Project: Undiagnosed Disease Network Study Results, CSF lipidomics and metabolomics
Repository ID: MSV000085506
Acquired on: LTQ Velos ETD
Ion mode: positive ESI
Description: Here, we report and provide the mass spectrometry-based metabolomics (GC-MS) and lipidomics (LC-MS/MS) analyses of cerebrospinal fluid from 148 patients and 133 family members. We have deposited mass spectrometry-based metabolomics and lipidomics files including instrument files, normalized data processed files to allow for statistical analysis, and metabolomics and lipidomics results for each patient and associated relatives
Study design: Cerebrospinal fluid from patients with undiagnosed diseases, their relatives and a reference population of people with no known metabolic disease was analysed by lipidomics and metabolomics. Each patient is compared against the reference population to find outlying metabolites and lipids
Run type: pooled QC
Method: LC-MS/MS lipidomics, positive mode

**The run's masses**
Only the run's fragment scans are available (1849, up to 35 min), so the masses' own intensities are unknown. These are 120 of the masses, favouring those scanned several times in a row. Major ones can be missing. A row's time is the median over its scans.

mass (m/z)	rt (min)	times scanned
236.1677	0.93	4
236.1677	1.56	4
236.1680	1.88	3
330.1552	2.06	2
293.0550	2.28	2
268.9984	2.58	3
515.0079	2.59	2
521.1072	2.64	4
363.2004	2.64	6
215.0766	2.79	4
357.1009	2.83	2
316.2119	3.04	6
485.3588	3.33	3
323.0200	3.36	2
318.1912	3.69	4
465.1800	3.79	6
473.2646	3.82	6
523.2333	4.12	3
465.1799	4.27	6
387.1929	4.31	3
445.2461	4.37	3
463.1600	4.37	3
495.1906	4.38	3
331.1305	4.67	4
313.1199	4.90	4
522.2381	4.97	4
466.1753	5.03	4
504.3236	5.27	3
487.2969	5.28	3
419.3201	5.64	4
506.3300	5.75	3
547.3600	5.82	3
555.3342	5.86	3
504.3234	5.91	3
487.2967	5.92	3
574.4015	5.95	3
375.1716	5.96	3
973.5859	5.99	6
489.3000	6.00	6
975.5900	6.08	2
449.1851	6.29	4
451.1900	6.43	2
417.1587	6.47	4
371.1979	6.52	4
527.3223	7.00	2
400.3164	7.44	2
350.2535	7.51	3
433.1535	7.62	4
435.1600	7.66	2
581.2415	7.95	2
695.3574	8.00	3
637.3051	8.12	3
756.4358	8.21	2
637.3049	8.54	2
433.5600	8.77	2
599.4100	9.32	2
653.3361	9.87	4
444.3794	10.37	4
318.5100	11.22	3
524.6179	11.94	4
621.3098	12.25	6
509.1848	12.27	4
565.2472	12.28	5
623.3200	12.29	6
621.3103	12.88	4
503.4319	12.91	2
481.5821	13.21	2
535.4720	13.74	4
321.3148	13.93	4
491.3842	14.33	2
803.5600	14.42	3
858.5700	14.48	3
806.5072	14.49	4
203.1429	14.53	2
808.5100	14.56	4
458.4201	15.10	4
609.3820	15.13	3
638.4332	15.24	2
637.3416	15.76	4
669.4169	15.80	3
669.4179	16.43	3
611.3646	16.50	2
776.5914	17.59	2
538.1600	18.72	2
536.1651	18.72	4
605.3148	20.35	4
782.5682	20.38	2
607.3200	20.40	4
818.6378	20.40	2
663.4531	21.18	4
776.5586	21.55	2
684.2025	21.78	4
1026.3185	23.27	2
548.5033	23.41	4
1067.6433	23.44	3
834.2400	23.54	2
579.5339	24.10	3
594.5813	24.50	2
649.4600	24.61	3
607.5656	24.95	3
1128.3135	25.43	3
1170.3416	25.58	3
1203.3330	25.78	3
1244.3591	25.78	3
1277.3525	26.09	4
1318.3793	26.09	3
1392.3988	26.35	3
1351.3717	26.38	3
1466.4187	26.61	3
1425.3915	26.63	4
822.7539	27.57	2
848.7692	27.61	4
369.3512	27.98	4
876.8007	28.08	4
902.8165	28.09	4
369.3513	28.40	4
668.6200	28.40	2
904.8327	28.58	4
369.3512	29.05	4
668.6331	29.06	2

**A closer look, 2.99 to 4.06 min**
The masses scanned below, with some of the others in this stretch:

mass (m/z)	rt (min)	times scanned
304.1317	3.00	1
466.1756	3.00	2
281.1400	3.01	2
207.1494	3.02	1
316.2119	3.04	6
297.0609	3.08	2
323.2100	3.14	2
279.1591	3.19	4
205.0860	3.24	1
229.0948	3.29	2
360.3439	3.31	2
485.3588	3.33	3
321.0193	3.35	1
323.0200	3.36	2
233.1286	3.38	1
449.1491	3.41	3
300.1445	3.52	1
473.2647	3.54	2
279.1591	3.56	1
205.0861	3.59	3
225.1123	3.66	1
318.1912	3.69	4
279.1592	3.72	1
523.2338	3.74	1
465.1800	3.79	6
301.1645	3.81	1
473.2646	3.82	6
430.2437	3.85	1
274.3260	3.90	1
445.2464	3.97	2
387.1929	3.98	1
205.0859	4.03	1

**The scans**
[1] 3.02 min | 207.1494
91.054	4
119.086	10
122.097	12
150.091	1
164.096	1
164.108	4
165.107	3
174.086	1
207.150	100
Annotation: Best ion formula, uncertain: C12H19N2O+. Estimated probability 0.66.
Assigned peaks:
- 91.054 C7H7+
- 119.086 C9H11+
- 122.097 C8H12N+
- 150.091 C9H12NO+
- 207.150 precursor

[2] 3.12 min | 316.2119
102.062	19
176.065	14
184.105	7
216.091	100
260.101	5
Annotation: Composition C16H30NO5+; not identified further. A better scan would help confirm this. Some main peaks are unassigned, so the spectrum may be mixed.

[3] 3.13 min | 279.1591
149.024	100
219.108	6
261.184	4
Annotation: [M+H]+ of C16H22O4; a weak lead is Dibutyl phthalate, CCCCOC(=O)c1ccccc1C(=O)OCCCC or something close to it. Estimated probability 0.51.
Assigned peaks:
- 149.024 C8H5O3+

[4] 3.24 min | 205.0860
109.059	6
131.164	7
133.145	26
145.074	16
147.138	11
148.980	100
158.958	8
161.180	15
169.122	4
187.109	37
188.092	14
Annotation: Best ion formula, uncertain: C12H13O3+. A better scan would help confirm this. Some main peaks are unassigned, so the spectrum may be mixed.

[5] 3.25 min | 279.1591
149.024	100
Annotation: Ion C16H23O4+, likely [M+H]+ of C16H22O4; structure open. Estimated probability 0.90. Likely class: Benzene and substituted derivatives.
Assigned peaks:
- 149.024 C8H5O3+

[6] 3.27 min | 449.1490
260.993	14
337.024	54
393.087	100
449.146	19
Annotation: Losses from the precursor: C4H8 to 393.087. Ranked ion formulas (unconfirmed): C19H31O8P2+ 0.21. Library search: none.

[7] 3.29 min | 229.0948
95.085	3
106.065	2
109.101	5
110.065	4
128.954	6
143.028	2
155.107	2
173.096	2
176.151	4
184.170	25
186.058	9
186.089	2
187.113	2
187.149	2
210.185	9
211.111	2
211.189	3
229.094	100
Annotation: Composition C11H14N2NaO2+; not identified further. Another ion of the same compound would help confirm this.

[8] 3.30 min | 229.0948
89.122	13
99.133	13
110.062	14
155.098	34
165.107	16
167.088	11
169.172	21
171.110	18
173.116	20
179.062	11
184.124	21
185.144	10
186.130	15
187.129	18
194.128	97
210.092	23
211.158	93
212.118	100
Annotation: Best ion formula, uncertain: C11H14N2NaO2+. Another ion of the same compound would help confirm this. Some main peaks are unassigned, so the spectrum may be mixed.

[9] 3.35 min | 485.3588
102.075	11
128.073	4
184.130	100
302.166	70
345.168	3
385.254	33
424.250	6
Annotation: Composition C26H49N2O6+; not identified further. A better scan would help confirm this. Some main peaks are unassigned, so the spectrum may be mixed.

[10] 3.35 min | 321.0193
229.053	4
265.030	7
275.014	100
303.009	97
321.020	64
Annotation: Likely lorazepam, O=C1Nc2ccc(Cl)cc2C(c2ccccc2Cl)=NC1O (C15H10Cl2N2O2, [M+H]+). Estimated probability 0.74.
Ranked candidates for C15H10Cl2N2O2 [M+H]+:
- lorazepam, O=C1Nc2ccc(Cl)cc2C(c2ccccc2Cl)=NC1O: 74%
- 3,7-dichloro-4-hydroxy-5-phenyl-3H-1,4-benzodiazepin-2-one, O=C1N=c2ccc(Cl)cc2=C(c2ccccc2)N(O)C1Cl: 8%
- O=C1Cc2ccc(Cl)nc2C(c2ccccc2Cl)=NC1O: 5%
- O=C1C(O)N=C(c2ccccc2Cl)c2ccccc2N1Cl: 3%
- other: 10%
Assigned peaks:
- 229.053 C13H10ClN2+
- 265.030 C13H11Cl2N2+
- 275.014 C14H9Cl2N2+
- 303.009 C15H9Cl2N2O+
- 321.020 precursor

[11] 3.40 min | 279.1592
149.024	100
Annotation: Ion C16H23O4+, likely [M+H]+ of C16H22O4; structure open. Estimated probability 0.91.
Assigned peaks:
- 149.024 C8H5O3+

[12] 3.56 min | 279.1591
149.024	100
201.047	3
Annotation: Ion C16H23O4+, likely [M+H]+ of C16H22O4; structure open. Estimated probability 0.83.
Ranked candidates for C16H22O4 [M+H]+:
- Dibutyl phthalate, CCCCOC(=O)c1ccccc1C(=O)OCCCC: 27%
- Octyl hydrogen phthalate, CCCCCCCCOC(=O)c1ccccc1C(=O)O: 5%
- Diisobutyl phthalate, CC(C)COC(=O)c1ccccc1C(=O)OCC(C)C: 4%
- other: 64%
Assigned peaks:
- 149.024 C8H5O3+

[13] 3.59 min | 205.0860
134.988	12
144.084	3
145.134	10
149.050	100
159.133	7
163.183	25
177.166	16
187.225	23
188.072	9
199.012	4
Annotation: Best ion formula, uncertain: C12H13O3+. A better scan would help confirm this. Some main peaks are unassigned, so the spectrum may be mixed.

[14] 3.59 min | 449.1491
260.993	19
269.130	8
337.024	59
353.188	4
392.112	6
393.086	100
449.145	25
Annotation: Ranked ion formulas (unconfirmed): C19H31O8P2+ 0.12. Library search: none.

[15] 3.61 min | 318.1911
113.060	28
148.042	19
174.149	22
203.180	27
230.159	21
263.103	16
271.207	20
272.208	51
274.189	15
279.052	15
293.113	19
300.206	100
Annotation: Best ion formula, uncertain: C15H28NO6+. A better scan would help confirm this.

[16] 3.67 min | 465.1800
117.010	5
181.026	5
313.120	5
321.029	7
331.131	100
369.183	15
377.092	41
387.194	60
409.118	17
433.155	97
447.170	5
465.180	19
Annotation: Losses from the precursor: CH4O to 433.155, C4H8 to 409.118. Ranked ion formulas (unconfirmed): C20H35O8P2+ 0.78. The first would be C20H34O8P2 as [M+H]+. Assuming C20H35O8P2+: fragment formulas: 447.170 C20H33O7P2+, 433.155 C19H31O7P2+, 409.118 C16H27O8P2+, 377.092 C15H23O7P2+, 369.183 C19H30O5P+, 321.029 C11H15O7P2+, 313.120 C15H22O5P+, 181.026 C5H10O5P+. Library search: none.

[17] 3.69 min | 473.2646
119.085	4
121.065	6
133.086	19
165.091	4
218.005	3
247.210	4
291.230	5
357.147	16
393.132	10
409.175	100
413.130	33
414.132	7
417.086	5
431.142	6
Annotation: Fragments with one fitting formula: 133.086 C6H13O3+, 121.065 C8H9O+. No formula scored well. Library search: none.

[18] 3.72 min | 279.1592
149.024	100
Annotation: Ion C16H23O4+, likely [M+H]+ of C16H22O4; structure open. Estimated probability 0.76.
Ranked candidates for C16H22O4 [M+H]+:
- Dibutyl phthalate, CCCCOC(=O)c1ccccc1C(=O)OCCCC: 27%
- Octyl hydrogen phthalate, CCCCCCCCOC(=O)c1ccccc1C(=O)O: 5%
- Diisobutyl phthalate, CC(C)COC(=O)c1ccccc1C(=O)OCC(C)C: 4%
- other: 64%
Assigned peaks:
- 149.024 C8H5O3+

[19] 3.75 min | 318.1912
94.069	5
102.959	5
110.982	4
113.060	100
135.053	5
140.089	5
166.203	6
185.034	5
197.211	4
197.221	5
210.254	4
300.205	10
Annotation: Ion C15H28NO6+, likely [M+NH4]+ of C15H24O6; structure open. A better scan would help confirm this. Estimated probability 0.87.
Assigned peaks:
- 113.060 C6H9O2+

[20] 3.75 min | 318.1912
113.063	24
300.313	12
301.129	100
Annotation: Composition C15H28NO6+; not identified further. A better scan would help confirm this. Some main peaks are unassigned, so the spectrum may be mixed.

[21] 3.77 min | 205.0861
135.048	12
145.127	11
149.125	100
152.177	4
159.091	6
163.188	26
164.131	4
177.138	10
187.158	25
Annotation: Best ion formula, uncertain: C12H13O3+. A better scan would help confirm this. Some main peaks are unassigned, so the spectrum may be mixed.

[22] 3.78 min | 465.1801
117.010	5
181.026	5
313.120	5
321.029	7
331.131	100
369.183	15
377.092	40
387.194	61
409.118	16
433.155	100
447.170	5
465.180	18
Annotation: Losses from the precursor: CH4O to 433.155, C4H8 to 409.118. Ranked ion formulas (unconfirmed): C20H35O8P2+ 0.74. The first would be C20H34O8P2 as [M+H]+. Assuming C20H35O8P2+: assigned product ions: 447.170 C20H33O7P2+, 433.155 C19H31O7P2+, 409.118 C16H27O8P2+, 377.092 C15H23O7P2+, 369.183 C19H30O5P+, 321.029 C11H15O7P2+, 313.120 C15H22O5P+, 181.026 C5H10O5P+. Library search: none.

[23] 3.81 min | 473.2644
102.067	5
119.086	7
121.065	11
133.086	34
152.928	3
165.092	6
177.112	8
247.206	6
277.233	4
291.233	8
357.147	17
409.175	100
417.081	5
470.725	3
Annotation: Fragments with one fitting formula: 165.092 C10H13O2+, 133.086 C6H13O3+, 121.065 C8H9O+, 119.086 C9H11+. No formula scored well. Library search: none.

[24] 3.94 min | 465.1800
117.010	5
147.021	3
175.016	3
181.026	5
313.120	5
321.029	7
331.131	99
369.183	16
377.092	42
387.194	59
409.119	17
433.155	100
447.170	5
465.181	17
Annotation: Losses from the precursor: CH4O to 433.155, C4H8 to 409.119. Ranked ion formulas (unconfirmed): C20H35O8P2+ 0.76. The first would be C20H34O8P2 as [M+H]+. Assuming C20H35O8P2+: assigned ions: 447.170 C20H33O7P2+, 433.155 C19H31O7P2+, 409.119 C16H27O8P2+, 377.092 C15H23O7P2+, 369.183 C19H30O5P+, 321.029 C11H15O7P2+, 313.120 C15H22O5P+, 181.026 C5H10O5P+. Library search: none.

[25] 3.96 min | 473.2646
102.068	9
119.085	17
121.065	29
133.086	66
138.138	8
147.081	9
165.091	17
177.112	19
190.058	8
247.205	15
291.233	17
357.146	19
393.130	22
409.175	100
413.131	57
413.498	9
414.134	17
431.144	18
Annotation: Fragments with one fitting formula: 133.086 C6H13O3+, 121.065 C8H9O+, 119.085 C9H11+. No formula scored well. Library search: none.

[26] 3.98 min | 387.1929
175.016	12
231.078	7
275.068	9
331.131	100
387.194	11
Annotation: Losses from the precursor: C4H8 to 331.131. Ranked ion formulas (unconfirmed): C19H32O6P+ 0.59; C24H28NaO3+ 0.08. Assuming C19H32O6P+: assigned ions: 331.131 C15H24O6P+, 275.068 C11H16O6P+, 231.078 C10H16O4P+, 175.016 C6H8O4P+. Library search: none.

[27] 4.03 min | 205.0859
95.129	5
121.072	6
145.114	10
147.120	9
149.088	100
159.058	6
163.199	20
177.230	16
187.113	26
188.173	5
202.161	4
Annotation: Best ion formula, uncertain: C12H13O3+. A better scan would help confirm this. Some main peaks are unassigned, so the spectrum may be mixed.

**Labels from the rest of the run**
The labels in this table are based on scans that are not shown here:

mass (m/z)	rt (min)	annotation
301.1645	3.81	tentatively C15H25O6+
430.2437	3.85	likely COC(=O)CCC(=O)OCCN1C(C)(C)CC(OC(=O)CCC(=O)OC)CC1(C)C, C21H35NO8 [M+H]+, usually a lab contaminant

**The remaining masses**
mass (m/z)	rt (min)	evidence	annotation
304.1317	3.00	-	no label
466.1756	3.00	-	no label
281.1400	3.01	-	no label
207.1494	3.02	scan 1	tentatively C12H19N2O+
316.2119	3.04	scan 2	probably C16H30NO5+ (the spectrum may be mixed)
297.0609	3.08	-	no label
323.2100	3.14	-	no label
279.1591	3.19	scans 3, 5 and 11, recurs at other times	tentatively Dibutyl phthalate or an isomer, C16H22O4 [M+H]+, usually a lab contaminant (perhaps background, or a peak's tail)
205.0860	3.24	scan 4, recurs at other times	tentatively C12H13O3+ (the spectrum may be mixed) (perhaps background, or a peak's tail)
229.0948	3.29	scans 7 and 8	probably C11H14N2NaO2+
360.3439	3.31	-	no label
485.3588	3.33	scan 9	probably C26H49N2O6+ (the spectrum may be mixed)
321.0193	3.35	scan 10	likely lorazepam, C15H10Cl2N2O2 [M+H]+
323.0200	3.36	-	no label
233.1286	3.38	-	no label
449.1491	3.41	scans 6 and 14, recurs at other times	no label (perhaps background, or a peak's tail)
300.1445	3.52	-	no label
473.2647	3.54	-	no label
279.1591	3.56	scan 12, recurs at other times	probably C16H22O4 [M+H]+ (perhaps background, or a peak's tail)
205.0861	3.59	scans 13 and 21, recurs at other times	tentatively C12H13O3+ (the spectrum may be mixed) (perhaps background, or a peak's tail)
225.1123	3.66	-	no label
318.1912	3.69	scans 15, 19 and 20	probably C15H24O6 [M+NH4]+
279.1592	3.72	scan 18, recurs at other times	probably C16H22O4 [M+H]+ (perhaps background, or a peak's tail)
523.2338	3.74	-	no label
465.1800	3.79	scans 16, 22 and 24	no label
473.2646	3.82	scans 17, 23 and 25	no label
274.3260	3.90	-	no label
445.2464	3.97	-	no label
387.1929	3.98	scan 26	no label
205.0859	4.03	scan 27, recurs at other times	tentatively C12H13O3+ (the spectrum may be mixed) (perhaps background, or a peak's tail)